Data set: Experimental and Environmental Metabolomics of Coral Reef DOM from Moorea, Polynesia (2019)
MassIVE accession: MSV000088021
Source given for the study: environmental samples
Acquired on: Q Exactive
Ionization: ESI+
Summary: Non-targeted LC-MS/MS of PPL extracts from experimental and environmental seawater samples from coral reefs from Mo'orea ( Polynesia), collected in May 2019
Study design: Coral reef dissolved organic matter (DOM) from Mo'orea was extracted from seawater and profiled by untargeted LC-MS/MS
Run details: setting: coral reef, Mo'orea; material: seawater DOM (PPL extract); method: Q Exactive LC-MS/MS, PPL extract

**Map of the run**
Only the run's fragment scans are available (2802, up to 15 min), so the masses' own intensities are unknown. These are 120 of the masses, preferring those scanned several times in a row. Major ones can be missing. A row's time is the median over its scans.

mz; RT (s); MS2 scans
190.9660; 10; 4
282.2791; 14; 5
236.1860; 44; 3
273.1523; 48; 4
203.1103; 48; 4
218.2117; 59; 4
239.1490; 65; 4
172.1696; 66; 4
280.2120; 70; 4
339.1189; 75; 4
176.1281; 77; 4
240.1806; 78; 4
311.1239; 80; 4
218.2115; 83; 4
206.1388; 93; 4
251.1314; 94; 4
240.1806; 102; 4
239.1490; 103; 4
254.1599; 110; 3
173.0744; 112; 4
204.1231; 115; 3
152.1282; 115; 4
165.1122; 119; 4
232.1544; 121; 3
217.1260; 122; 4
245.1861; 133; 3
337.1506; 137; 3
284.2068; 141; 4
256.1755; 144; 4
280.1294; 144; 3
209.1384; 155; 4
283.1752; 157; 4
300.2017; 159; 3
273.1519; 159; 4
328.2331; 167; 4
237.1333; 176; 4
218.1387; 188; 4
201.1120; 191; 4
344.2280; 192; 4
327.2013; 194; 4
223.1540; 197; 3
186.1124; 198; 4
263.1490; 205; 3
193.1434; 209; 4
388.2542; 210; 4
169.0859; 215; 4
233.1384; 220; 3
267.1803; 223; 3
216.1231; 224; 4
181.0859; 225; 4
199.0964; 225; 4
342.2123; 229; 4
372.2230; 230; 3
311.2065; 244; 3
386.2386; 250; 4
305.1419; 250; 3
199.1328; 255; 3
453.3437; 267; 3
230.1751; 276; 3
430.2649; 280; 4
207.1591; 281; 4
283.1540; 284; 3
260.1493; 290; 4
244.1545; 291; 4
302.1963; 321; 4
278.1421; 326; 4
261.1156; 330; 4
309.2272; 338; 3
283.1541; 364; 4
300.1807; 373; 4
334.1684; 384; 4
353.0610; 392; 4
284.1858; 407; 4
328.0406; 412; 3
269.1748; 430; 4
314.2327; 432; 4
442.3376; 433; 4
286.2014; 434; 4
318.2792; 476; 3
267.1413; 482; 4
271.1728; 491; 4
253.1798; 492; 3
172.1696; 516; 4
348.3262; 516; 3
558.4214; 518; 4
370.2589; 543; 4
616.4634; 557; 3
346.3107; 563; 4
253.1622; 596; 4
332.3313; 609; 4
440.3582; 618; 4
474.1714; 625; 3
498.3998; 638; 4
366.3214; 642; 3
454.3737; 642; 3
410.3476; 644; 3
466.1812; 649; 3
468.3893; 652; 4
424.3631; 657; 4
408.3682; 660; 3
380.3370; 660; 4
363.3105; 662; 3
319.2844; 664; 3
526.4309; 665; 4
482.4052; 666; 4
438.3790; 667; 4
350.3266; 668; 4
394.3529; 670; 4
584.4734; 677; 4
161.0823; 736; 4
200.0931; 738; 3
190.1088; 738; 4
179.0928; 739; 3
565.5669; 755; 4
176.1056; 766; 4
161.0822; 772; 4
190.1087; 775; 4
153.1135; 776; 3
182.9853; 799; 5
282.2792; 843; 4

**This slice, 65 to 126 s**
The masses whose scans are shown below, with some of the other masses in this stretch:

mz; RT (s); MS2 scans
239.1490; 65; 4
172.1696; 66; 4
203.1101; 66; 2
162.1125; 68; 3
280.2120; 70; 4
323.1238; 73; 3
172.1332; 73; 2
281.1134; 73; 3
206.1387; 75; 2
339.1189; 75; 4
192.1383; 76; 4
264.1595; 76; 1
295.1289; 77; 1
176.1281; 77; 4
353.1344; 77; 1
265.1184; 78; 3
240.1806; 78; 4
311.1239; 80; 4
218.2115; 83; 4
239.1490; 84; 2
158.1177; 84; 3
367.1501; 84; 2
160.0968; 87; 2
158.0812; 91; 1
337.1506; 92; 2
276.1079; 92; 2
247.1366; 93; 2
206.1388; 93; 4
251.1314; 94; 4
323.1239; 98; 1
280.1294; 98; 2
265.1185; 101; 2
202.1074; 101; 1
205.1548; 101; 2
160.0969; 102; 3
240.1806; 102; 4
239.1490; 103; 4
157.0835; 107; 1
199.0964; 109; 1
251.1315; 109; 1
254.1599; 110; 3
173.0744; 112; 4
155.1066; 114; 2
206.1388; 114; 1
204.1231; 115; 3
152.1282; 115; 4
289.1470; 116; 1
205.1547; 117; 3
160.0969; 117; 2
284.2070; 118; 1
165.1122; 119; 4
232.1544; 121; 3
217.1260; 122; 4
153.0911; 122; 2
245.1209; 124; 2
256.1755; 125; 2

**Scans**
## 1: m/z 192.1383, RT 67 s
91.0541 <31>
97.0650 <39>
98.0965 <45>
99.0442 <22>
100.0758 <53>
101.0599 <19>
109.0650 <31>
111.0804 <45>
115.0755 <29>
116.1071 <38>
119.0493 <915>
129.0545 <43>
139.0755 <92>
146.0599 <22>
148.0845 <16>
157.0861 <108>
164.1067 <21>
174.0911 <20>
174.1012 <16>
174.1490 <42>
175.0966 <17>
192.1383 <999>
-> Ion formula C12H18NO+; adduct and structure open.
Peak formulas, by exact mass:
- 97.0650: C6H9O+ loss of C6H9N
- 98.0965: C6H12N+ loss of C6H6O
- 100.0758: C5H10NO+ loss of C7H8
- 111.0804: C7H11O+ loss of C5H7N
- 116.1071: C6H14NO+ loss of C6H4
- 119.0493: C8H7O+ loss of C4H11N
- 192.1383: C12H18NO+ precursor

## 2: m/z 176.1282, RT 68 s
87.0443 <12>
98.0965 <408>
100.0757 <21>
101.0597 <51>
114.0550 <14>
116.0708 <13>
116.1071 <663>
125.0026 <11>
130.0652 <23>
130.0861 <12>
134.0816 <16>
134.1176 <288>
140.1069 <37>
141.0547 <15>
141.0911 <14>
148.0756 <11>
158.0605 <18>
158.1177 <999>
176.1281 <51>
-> Likely formula C8H17NO3 ([M+H]+, ion C8H18NO3+).
Structure candidates for C8H17NO3 [M+H]+, most likely first:
- N,N-bis(2-hydroxypropyl)acetamide, CC(=O)N(CC(C)O)CC(C)O: 12%
- none of these: 88%
Peak formulas, by exact mass:
- 98.0965: C6H12N+ loss of C2H6O3
- 101.0597: C5H9O2+ loss of C3H9NO
- 116.1071: C6H14NO+ loss of C2H4O2
- 134.1176: C6H16NO2+ loss of C2H2O
- 158.1177: C8H16NO2+ loss of H2O
- 176.1281: C8H18NO3+ precursor

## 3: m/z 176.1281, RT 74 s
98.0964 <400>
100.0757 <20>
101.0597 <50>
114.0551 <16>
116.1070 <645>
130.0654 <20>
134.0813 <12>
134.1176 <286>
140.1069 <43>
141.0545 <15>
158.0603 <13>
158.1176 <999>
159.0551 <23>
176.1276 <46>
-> Likely formula C8H17NO3 ([M+H]+, ion C8H18NO3+).
Structure candidates for C8H17NO3 [M+H]+, most likely first:
- N,N-bis(2-hydroxypropyl)acetamide, CC(=O)N(CC(C)O)CC(C)O: 12%
- none of these: 88%
Peak formulas, by exact mass:
- 98.0964: C6H12N+ loss of C2H6O3
- 101.0597: C5H9O2+ loss of C3H9NO
- 116.1070: C6H14NO+ loss of C2H4O2
- 134.1176: C6H16NO2+ loss of C2H2O
- 140.1069: C8H14NO+ loss of 2 H2O
- 158.1176: C8H16NO2+ loss of H2O
- 176.1276: C8H18NO3+ precursor

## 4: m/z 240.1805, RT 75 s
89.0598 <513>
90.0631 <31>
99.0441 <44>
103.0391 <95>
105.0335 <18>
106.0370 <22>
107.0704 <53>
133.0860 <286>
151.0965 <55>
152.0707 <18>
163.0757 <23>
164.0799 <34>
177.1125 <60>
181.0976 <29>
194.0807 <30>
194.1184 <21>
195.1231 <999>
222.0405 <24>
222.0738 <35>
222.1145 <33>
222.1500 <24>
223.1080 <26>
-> Likely formula C10H22O5 ([M+NH4]+, ion C10H26NO5+).
Structure candidates for C10H22O5 [M+NH4]+, most likely first:
- 3,6,9,12-Tetraoxatetradecan-1-ol, CCOCCOCCOCCOCCO: 43%
- none of these: 57%
Peak formulas, by exact mass:
- 89.0598: C4H9O2+
- 99.0441: C5H7O2+
- 103.0391: C4H7O3+
- 107.0704: C4H11O3+
- 151.0965: C6H15O4+ loss of C4H11NO
- 177.1125: C8H17O4+
- 195.1231: C8H19O5+ loss of C2H7N

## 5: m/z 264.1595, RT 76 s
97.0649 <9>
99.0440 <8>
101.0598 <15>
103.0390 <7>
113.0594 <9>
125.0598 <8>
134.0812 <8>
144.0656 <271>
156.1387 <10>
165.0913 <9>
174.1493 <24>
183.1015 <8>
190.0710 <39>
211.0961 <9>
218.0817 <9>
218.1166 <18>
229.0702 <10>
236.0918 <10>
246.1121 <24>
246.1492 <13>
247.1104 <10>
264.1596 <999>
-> Ion formula C15H22NO3+; adduct and structure open.
Peak formulas, by exact mass:
- 101.0598: C5H9O2+
- 144.0656: C6H10NO3+
- 246.1492: C15H20NO2+ loss of H2O
- 264.1596: C15H22NO3+ precursor

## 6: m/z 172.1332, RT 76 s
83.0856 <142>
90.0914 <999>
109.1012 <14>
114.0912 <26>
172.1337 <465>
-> Ion formula C9H18NO2+; adduct and structure open.
Peak formulas, by exact mass:
- 83.0856: C6H11+ loss of C3H7NO2
- 90.0914: C4H12NO+ loss of C5H6O
- 172.1337: C9H18NO2+ precursor

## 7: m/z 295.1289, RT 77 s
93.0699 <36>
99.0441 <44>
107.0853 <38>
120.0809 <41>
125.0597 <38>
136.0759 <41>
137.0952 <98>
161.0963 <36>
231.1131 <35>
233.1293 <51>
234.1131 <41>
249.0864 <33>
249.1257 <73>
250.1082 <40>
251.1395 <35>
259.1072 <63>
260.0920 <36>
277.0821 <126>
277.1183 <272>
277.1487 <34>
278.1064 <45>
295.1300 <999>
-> Ion formula C14H19N2O5+; adduct and structure open.
Peak formulas, by exact mass:
- 93.0699: C7H9+
- 99.0441: C5H7O2+
- 107.0853: C8H11+
- 120.0809: C8H10N+
- 125.0597: C7H9O2+
- 136.0759: C8H10NO+
- 137.0952: C9H13O+
- 161.0963: C11H13O+
- 231.1131: C13H15N2O2+ loss of CH2O2 + H2O
- 233.1293: C13H17N2O2+ loss of CH2O3
- 234.1131: C13H16NO3+ loss of CH3NO2
- 249.0864: C12H13N2O4+ loss of C2H6O
- 250.1082: C13H16NO4+ loss of CH3NO
- 251.1395: C13H19N2O3+ loss of CO2
- 259.1072: C14H15N2O3+ loss of 2 H2O
- 260.0920: C14H14NO4+ loss of H2O + NH3
- 277.1183: C14H17N2O4+ loss of H2O
- 295.1300: C14H19N2O5+ precursor

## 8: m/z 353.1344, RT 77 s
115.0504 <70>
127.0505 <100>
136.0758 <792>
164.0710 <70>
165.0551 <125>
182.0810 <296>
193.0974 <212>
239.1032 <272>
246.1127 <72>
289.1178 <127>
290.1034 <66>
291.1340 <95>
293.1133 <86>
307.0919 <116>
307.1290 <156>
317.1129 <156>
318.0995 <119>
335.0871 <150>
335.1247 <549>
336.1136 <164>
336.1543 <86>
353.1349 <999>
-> Likely formula C16H20N2O7 ([M+H]+, ion C16H21N2O7+).
Peak formulas, by exact mass:
- 115.0504: C4H7N2O2+
- 127.0505: C5H7N2O2+
- 136.0758: C8H10NO+
- 164.0710: C9H10NO2+
- 165.0551: C9H9O3+
- 182.0810: C9H12NO3+
- 193.0974: C10H13N2O2+
- 239.1032: C11H15N2O4+
- 246.1127: C14H16NO3+
- 289.1178: C15H17N2O4+ loss of CH2O2 + H2O
- 291.1340: C15H19N2O4+ loss of CH2O3
- 293.1133: C14H17N2O5+ loss of C2H4O2
- 307.0919: C14H15N2O6+ loss of C2H6O
- 307.1290: C15H19N2O5+ loss of CH2O2
- 317.1129: C16H17N2O5+ loss of 2 H2O
- 335.1247: C16H19N2O6+ loss of H2O
- 353.1349: C16H21N2O7+ precursor

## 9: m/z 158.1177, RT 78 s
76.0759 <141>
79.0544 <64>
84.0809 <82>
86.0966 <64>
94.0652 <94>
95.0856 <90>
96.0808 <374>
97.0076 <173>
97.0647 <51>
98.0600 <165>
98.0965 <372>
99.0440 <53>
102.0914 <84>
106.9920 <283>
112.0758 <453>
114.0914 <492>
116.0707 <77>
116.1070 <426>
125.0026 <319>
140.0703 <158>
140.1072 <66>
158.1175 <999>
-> Ion formula C8H16NO2+; adduct and structure open.
Peak formulas, by exact mass:
- 76.0759: C3H10NO+ loss of C5H6O
- 79.0544: C6H7+
- 84.0809: C5H10N+ loss of C3H6O2
- 86.0966: C5H12N+ loss of C3H4O2
- 94.0652: C6H8N+
- 95.0856: C7H11+ loss of CH5NO2
- 96.0808: C6H10N+ loss of C2H6O2
- 97.0647: C6H9O+ loss of C2H7NO
- 98.0600: C5H8NO+ loss of C3H8O
- 98.0965: C6H12N+ loss of C2H4O2
- 99.0440: C5H7O2+ loss of C3H9N
- 102.0914: C5H12NO+ loss of C3H4O
- 112.0758: C6H10NO+ loss of C2H6O
- 114.0914: C6H12NO+ loss of C2H4O
- 116.0707: C5H10NO2+ loss of C3H6
- 116.1070: C6H14NO+ loss of C2H2O
- 140.1072: C8H14NO+ loss of H2O
- 158.1175: C8H16NO2+ precursor

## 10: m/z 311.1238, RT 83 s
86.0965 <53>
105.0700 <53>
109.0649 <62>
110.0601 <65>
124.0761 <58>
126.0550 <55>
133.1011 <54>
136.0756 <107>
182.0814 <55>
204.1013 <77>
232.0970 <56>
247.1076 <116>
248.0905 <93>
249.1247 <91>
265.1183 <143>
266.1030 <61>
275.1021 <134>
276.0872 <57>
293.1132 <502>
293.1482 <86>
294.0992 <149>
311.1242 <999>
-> Likely formula C14H18N2O6 ([M+H]+, ion C14H19N2O6+).
Peak formulas, by exact mass:
- 86.0965: C5H12N+
- 105.0700: C8H9+
- 109.0649: C7H9O+
- 110.0601: C6H8NO+
- 124.0761: C7H10NO+
- 126.0550: C6H8NO2+
- 133.1011: C10H13+
- 136.0756: C8H10NO+
- 182.0814: C9H12NO3+
- 204.1013: C12H14NO2+
- 232.0970: C13H14NO3+ loss of CH5NO3
- 247.1076: C13H15N2O3+ loss of CH2O2 + H2O
- 265.1183: C13H17N2O4+ loss of CH2O2
- 266.1030: C13H16NO5+ loss of CH3NO
- 275.1021: C14H15N2O4+ loss of 2 H2O
- 276.0872: C14H14NO5+ loss of H2O + NH3
- 293.1132: C14H17N2O5+ loss of H2O
- 311.1242: C14H19N2O6+ precursor

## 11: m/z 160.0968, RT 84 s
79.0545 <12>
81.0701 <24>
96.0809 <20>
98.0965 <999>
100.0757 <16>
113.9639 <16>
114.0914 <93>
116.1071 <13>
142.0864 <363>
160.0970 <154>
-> Likely formula C7H13NO3 ([M+H]+, ion C7H14NO3+).
Structure candidates for C7H13NO3 [M+H]+, most likely first:
- 7-amino-3-oxoheptanoic acid, NCCCCC(=O)CC(=O)O: 10%
- none of these: 90%
Peak formulas, by exact mass:
- 98.0965: C6H12N+ loss of CH2O3
- 114.0914: C6H12NO+ loss of CH2O2
- 142.0864: C7H12NO2+ loss of H2O
- 160.0970: C7H14NO3+ precursor

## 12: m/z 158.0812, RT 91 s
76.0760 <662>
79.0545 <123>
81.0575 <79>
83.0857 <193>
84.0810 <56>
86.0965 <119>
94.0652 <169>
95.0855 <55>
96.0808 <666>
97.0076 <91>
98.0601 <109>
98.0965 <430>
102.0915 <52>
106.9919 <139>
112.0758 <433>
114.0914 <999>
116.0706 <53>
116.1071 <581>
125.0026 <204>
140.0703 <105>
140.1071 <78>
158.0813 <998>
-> Ion formula C7H12NO3+; adduct and structure open.
Peak formulas, by exact mass:
- 76.0760: C3H10NO+ loss of C4H2O2
- 79.0545: C6H7+ loss of CH5NO3
- 83.0857: C6H11+ loss of CHNO3
- 84.0810: C5H10N+ loss of C2H2O3
- 86.0965: C5H12N+ loss of C2O3
- 94.0652: C6H8N+ loss of CH2O2 + H2O
- 96.0808: C6H10N+ loss of CH2O3
- 98.0601: C5H8NO+ loss of C2H4O2
- 102.0915: C5H12NO+ loss of C2O2
- 112.0758: C6H10NO+ loss of CH2O2
- 114.0914: C6H12NO+ loss of CO2
- 116.0706: C5H10NO2+ loss of C2H2O
- 140.0703: C7H10NO2+ loss of H2O
- 158.0813: C7H12NO3+ precursor

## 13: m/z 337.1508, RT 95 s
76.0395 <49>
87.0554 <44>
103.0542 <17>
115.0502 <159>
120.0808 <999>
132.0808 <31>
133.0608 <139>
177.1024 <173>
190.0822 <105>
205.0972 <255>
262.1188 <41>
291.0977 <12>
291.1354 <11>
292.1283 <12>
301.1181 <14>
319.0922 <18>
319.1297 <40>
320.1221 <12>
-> Likely formula C15H20N4O5 ([M+H]+, ion C15H21N4O5+). Likely class: Polypeptides.
Structure candidates for C15H20N4O5 [M+H]+, most likely first:
- NC(Cc1ccccc1)C(=O)NCC(=O)NCC(=O)NCC(=O)O (in silico): 21%
- none of these: 79%
Peak formulas, by exact mass:
- 76.0395: C2H6NO2+
- 87.0554: C3H7N2O+
- 115.0502: C4H7N2O2+
- 120.0808: C8H10N+
- 133.0608: C4H9N2O3+
- 177.1024: C10H13N2O+
- 190.0822: C6H12N3O4+
- 205.0972: C11H13N2O2+
- 262.1188: C13H16N3O3+ loss of C2H5NO2

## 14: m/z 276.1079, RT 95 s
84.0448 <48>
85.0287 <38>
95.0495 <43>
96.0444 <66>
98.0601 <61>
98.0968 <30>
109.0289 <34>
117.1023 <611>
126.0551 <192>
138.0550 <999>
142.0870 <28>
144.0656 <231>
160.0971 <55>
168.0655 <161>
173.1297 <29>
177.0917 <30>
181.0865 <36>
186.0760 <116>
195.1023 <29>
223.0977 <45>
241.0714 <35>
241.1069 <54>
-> Ion formula C11H18NO7+; adduct and structure open.
Peak formulas, by exact mass:
- 84.0448: C4H6NO+
- 95.0495: C6H7O+
- 96.0444: C5H6NO+
- 98.0601: C5H8NO+
- 126.0551: C6H8NO2+
- 138.0550: C7H8NO2+
- 144.0656: C6H10NO3+
- 160.0971: C7H14NO3+
- 168.0655: C8H10NO3+
- 186.0760: C8H12NO4+ loss of C3H6O3

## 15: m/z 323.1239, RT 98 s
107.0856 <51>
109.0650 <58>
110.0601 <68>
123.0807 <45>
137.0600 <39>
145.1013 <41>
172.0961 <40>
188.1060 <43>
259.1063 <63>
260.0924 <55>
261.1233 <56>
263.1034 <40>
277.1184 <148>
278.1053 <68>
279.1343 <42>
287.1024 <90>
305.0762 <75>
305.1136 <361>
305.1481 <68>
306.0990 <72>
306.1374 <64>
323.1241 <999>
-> Ion formula C15H19N2O6+; adduct and structure open.
Peak formulas, by exact mass:
- 107.0856: C8H11+
- 109.0650: C7H9O+
- 110.0601: C6H8NO+
- 137.0600: C8H9O2+
- 145.1013: C11H13+
- 172.0961: C8H14NO3+
- 260.0924: C14H14NO4+ loss of CH5NO2
- 261.1233: C14H17N2O3+ loss of CH2O3
- 263.1034: C13H15N2O4+ loss of C2H4O2
- 277.1184: C14H17N2O4+ loss of CH2O2
- 279.1343: C14H19N2O4+ loss of CO2
- 287.1024: C15H15N2O4+ loss of 2 H2O
- 305.1136: C15H17N2O5+ loss of H2O
- 323.1241: C15H19N2O6+ precursor

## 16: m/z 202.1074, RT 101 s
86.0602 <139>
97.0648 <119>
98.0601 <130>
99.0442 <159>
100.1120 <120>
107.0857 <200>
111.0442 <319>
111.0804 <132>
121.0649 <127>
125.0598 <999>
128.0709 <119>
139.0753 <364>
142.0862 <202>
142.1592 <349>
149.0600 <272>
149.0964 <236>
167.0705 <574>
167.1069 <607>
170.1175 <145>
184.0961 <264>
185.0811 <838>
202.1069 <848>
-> Ion formula C9H16NO4+; adduct and structure open.
Peak formulas, by exact mass:
- 97.0648: C6H9O+
- 99.0442: C5H7O2+
- 107.0857: C8H11+ loss of CH5NO4
- 111.0442: C6H7O2+ loss of C3H9NO2
- 111.0804: C7H11O+ loss of C2H5NO3
- 121.0649: C8H9O+
- 125.0598: C7H9O2+ loss of C2H7NO2
- 139.0753: C8H11O2+ loss of CH5NO2
- 149.0600: C9H9O2+ loss of 2 H2O + NH3
- 167.0705: C9H11O3+ loss of H2O + NH3
- 184.0961: C9H14NO3+ loss of H2O
- 185.0811: C9H13O4+ loss of NH3
- 202.1069: C9H16NO4+ precursor

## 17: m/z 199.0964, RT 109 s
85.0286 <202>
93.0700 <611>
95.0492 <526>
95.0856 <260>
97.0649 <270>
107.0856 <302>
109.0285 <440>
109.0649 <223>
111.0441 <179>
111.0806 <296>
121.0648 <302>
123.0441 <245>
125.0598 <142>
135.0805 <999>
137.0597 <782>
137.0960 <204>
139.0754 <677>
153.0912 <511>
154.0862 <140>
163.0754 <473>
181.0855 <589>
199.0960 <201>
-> Likely formula C10H14O4 ([M+H]+, ion C10H15O4+).
Peak formulas, by exact mass:
- 85.0286: C4H5O2+
- 93.0700: C7H9+
- 95.0492: C6H7O+
- 95.0856: C7H11+
- 97.0649: C6H9O+
- 107.0856: C8H11+ loss of C2H4O4
- 109.0285: C6H5O2+ loss of C4H10O2
- 109.0649: C7H9O+ loss of C3H6O3
- 111.0441: C6H7O2+ loss of C4H8O2
- 111.0806: C7H11O+ loss of C3H4O3
- 121.0648: C8H9O+ loss of C2H6O3
- 123.0441: C7H7O2+ loss of C3H8O2
- 125.0598: C7H9O2+ loss of C3H6O2
- 135.0805: C9H11O+ loss of CH2O2 + H2O
- 137.0597: C8H9O2+ loss of C2H6O2
- 137.0960: C9H13O+ loss of CH2O3
- 139.0754: C8H11O2+ loss of C2H4O2
- 153.0912: C9H13O2+ loss of CH2O2
- 163.0754: C10H11O2+ loss of 2 H2O
- 181.0855: C10H13O3+ loss of H2O
- 199.0960: C10H15O4+ precursor

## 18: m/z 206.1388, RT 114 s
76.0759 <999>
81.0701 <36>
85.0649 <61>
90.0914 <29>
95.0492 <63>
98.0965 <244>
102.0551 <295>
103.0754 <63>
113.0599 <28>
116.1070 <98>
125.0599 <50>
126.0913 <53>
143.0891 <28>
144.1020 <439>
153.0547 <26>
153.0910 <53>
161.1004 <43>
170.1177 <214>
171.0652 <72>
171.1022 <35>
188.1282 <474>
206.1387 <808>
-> Formula C9H19NO4, ion [M+H]+. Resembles Dexpanthenol (CC(C)(CO)C(O)C(=O)NCCCO) but not peak for peak; possibly an isomer.
Peak formulas, by exact mass:
- 76.0759: C3H10NO+
- 85.0649: C5H9O+
- 95.0492: C6H7O+
- 102.0551: C4H8NO2+
- 103.0754: C5H11O2+
- 113.0599: C6H9O2+
- 170.1177: C9H16NO2+ loss of 2 H2O
- 188.1282: C9H18NO3+ loss of H2O
- 206.1387: C9H20NO4+ precursor

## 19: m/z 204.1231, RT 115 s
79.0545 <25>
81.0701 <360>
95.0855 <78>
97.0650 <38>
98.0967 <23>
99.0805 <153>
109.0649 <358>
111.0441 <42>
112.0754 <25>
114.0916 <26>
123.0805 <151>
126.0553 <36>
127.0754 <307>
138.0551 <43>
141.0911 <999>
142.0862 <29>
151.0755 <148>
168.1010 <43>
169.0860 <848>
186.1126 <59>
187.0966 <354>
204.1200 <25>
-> Likely formula C9H14O4 ([M+NH4]+, ion C9H18NO4+).
Peak formulas, by exact mass:
- 81.0701: C6H9+
- 95.0855: C7H11+
- 99.0805: C6H11O+
- 109.0649: C7H9O+
- 111.0441: C6H7O2+
- 127.0754: C7H11O2+ loss of C2H7NO2
- 141.0911: C8H13O2+ loss of CH5NO2
- 151.0755: C9H11O2+ loss of 2 H2O + NH3
- 168.1010: C9H14NO2+ loss of 2 H2O
- 169.0860: C9H13O3+ loss of H2O + NH3
- 186.1126: C9H16NO3+ loss of H2O
- 187.0966: C9H15O4+ loss of NH3

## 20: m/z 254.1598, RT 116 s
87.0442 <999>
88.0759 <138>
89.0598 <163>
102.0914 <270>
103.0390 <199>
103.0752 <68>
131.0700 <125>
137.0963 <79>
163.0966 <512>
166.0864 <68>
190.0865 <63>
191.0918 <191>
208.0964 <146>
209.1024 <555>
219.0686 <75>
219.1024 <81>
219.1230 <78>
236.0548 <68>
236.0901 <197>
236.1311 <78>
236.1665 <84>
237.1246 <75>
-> Ion formula C10H24NO6+; adduct and structure open.
Peak formulas, by exact mass:
- 87.0442: C4H7O2+
- 89.0598: C4H9O2+
- 103.0390: C4H7O3+
- 103.0752: C5H11O2+
- 131.0700: C6H11O3+
- 137.0963: C9H13O+
- 163.0966: C7H15O4+ loss of C3H9NO2
- 166.0864: C9H12NO2+
- 191.0918: C8H15O5+
- 209.1024: C8H17O6+ loss of C2H7N
- 219.1230: C10H19O5+ loss of H2O + NH3

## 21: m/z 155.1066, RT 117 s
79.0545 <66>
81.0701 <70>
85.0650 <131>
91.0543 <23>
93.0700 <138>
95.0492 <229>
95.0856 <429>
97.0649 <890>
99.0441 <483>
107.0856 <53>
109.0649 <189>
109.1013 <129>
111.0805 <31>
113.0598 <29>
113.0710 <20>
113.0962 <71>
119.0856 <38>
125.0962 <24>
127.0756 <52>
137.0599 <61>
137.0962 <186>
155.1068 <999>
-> Ion formula C9H15O2+; adduct and structure open.
Peak formulas, by exact mass:
- 79.0545: C6H7+ loss of C3H8O2
- 81.0701: C6H9+ loss of C3H6O2
- 85.0650: C5H9O+ loss of C4H6O
- 93.0700: C7H9+ loss of C2H6O2
- 95.0492: C6H7O+ loss of C3H8O
- 95.0856: C7H11+ loss of C2H4O2
- 97.0649: C6H9O+ loss of C3H6O
- 99.0441: C5H7O2+ loss of C4H8
- 107.0856: C8H11+ loss of CH4O2
- 109.0649: C7H9O+ loss of C2H6O
- 109.1013: C8H13+ loss of CH2O2
- 113.0962: C7H13O+ loss of C2H2O
- 119.0856: C9H11+ loss of 2 H2O
- 127.0756: C7H11O2+ loss of C2H4
- 137.0962: C9H13O+ loss of H2O
- 155.1068: C9H15O2+ precursor

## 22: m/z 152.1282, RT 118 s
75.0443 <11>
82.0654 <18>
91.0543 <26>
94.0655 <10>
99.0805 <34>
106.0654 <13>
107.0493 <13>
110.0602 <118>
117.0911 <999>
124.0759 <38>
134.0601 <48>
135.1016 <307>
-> Likely formula C6H14O3 ([M+NH4]+, ion C6H18NO3+).
Structure candidates for C6H14O3 [M+NH4]+, most likely first:
- Trimethylolpropane, CCC(CO)(CO)CO: 25%
- 1,1'-oxydi-2-propanol, CC(O)COCC(C)O: 13%
- 3-(3-hydroxypropoxy)propan-1-ol, OCCCOCCCO: 3%
- none of these: 59%
Peak formulas, by exact mass:
- 117.0911: C6H13O2+ loss of H2O + NH3
- 135.1016: C6H15O3+ loss of NH3

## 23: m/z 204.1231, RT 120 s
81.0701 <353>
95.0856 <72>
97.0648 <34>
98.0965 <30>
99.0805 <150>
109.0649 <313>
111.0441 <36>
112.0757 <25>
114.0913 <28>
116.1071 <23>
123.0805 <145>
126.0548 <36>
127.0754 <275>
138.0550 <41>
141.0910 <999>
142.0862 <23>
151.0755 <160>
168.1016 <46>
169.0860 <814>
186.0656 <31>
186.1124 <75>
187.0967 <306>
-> Likely formula C9H14O4 ([M+NH4]+, ion C9H18NO4+).
Peak formulas, by exact mass:
- 81.0701: C6H9+
- 95.0856: C7H11+
- 99.0805: C6H11O+
- 109.0649: C7H9O+
- 127.0754: C7H11O2+ loss of C2H7NO2
- 141.0910: C8H13O2+ loss of CH5NO2
- 151.0755: C9H11O2+ loss of 2 H2O + NH3
- 168.1016: C9H14NO2+ loss of 2 H2O
- 169.0860: C9H13O3+ loss of H2O + NH3
- 186.1124: C9H16NO3+ loss of H2O
- 187.0967: C9H15O4+ loss of NH3

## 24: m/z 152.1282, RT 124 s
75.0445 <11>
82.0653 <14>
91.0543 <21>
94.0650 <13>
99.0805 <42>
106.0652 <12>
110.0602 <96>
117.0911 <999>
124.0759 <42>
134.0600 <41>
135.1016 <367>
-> Likely formula C6H14O3 ([M+NH4]+, ion C6H18NO3+).
Structure candidates for C6H14O3 [M+NH4]+, most likely first:
- Trimethylolpropane, CCC(CO)(CO)CO: 25%
- 1,1'-oxydi-2-propanol, CC(O)COCC(C)O: 13%
- 3-(3-hydroxypropoxy)propan-1-ol, OCCCOCCCO: 3%
- none of these: 59%
Peak formulas, by exact mass:
- 99.0805: C6H11O+ loss of 2 H2O + NH3
- 117.0911: C6H13O2+ loss of H2O + NH3
- 135.1016: C6H15O3+ loss of NH3

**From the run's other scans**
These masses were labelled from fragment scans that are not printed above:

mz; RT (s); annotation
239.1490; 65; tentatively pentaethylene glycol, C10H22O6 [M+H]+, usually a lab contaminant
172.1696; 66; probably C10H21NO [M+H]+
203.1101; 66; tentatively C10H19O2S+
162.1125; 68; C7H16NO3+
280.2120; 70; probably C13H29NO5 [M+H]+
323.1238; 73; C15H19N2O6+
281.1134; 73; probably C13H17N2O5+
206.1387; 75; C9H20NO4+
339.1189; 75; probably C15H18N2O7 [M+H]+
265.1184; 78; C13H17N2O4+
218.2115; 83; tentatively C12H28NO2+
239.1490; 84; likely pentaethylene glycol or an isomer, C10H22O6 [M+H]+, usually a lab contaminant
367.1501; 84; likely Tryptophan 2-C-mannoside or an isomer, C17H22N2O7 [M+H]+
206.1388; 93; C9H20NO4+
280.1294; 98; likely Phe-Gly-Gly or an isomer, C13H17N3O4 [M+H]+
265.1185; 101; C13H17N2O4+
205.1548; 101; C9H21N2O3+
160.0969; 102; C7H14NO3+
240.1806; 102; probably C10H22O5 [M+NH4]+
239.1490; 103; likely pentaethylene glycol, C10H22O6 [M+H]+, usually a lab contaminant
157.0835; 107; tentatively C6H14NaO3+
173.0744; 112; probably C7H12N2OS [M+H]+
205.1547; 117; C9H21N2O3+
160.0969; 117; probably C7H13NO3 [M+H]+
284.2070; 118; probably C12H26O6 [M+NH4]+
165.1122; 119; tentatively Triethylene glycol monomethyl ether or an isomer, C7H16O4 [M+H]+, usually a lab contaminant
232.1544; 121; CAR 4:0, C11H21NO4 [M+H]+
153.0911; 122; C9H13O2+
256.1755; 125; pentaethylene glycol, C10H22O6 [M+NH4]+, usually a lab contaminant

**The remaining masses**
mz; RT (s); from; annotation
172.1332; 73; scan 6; C9H18NO2+
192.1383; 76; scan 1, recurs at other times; C12H18NO+ (perhaps background, or a peak's tail)
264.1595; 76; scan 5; C15H22NO3+
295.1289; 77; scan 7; C14H19N2O5+
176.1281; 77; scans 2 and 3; probably C8H17NO3 [M+H]+
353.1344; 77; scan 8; probably C16H20N2O7 [M+H]+
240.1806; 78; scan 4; probably C10H22O5 [M+NH4]+
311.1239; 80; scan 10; probably C14H18N2O6 [M+H]+
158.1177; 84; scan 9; C8H16NO2+
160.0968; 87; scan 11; probably C7H13NO3 [M+H]+
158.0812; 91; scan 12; C7H12NO3+
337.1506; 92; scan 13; probably C15H20N4O5 [M+H]+
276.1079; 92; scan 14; C11H18NO7+
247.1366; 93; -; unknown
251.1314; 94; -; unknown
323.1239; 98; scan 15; C15H19N2O6+
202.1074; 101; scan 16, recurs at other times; C9H16NO4+ (perhaps background, or a peak's tail)
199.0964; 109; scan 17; probably C10H14O4 [M+H]+
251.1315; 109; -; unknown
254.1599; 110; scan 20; C10H24NO6+
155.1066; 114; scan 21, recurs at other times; C9H15O2+ (perhaps background, or a peak's tail)
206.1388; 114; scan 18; tentatively Dexpanthenol or an isomer, C9H19NO4 [M+H]+
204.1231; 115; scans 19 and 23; probably C9H14O4 [M+NH4]+
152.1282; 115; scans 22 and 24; probably C6H14O3 [M+NH4]+
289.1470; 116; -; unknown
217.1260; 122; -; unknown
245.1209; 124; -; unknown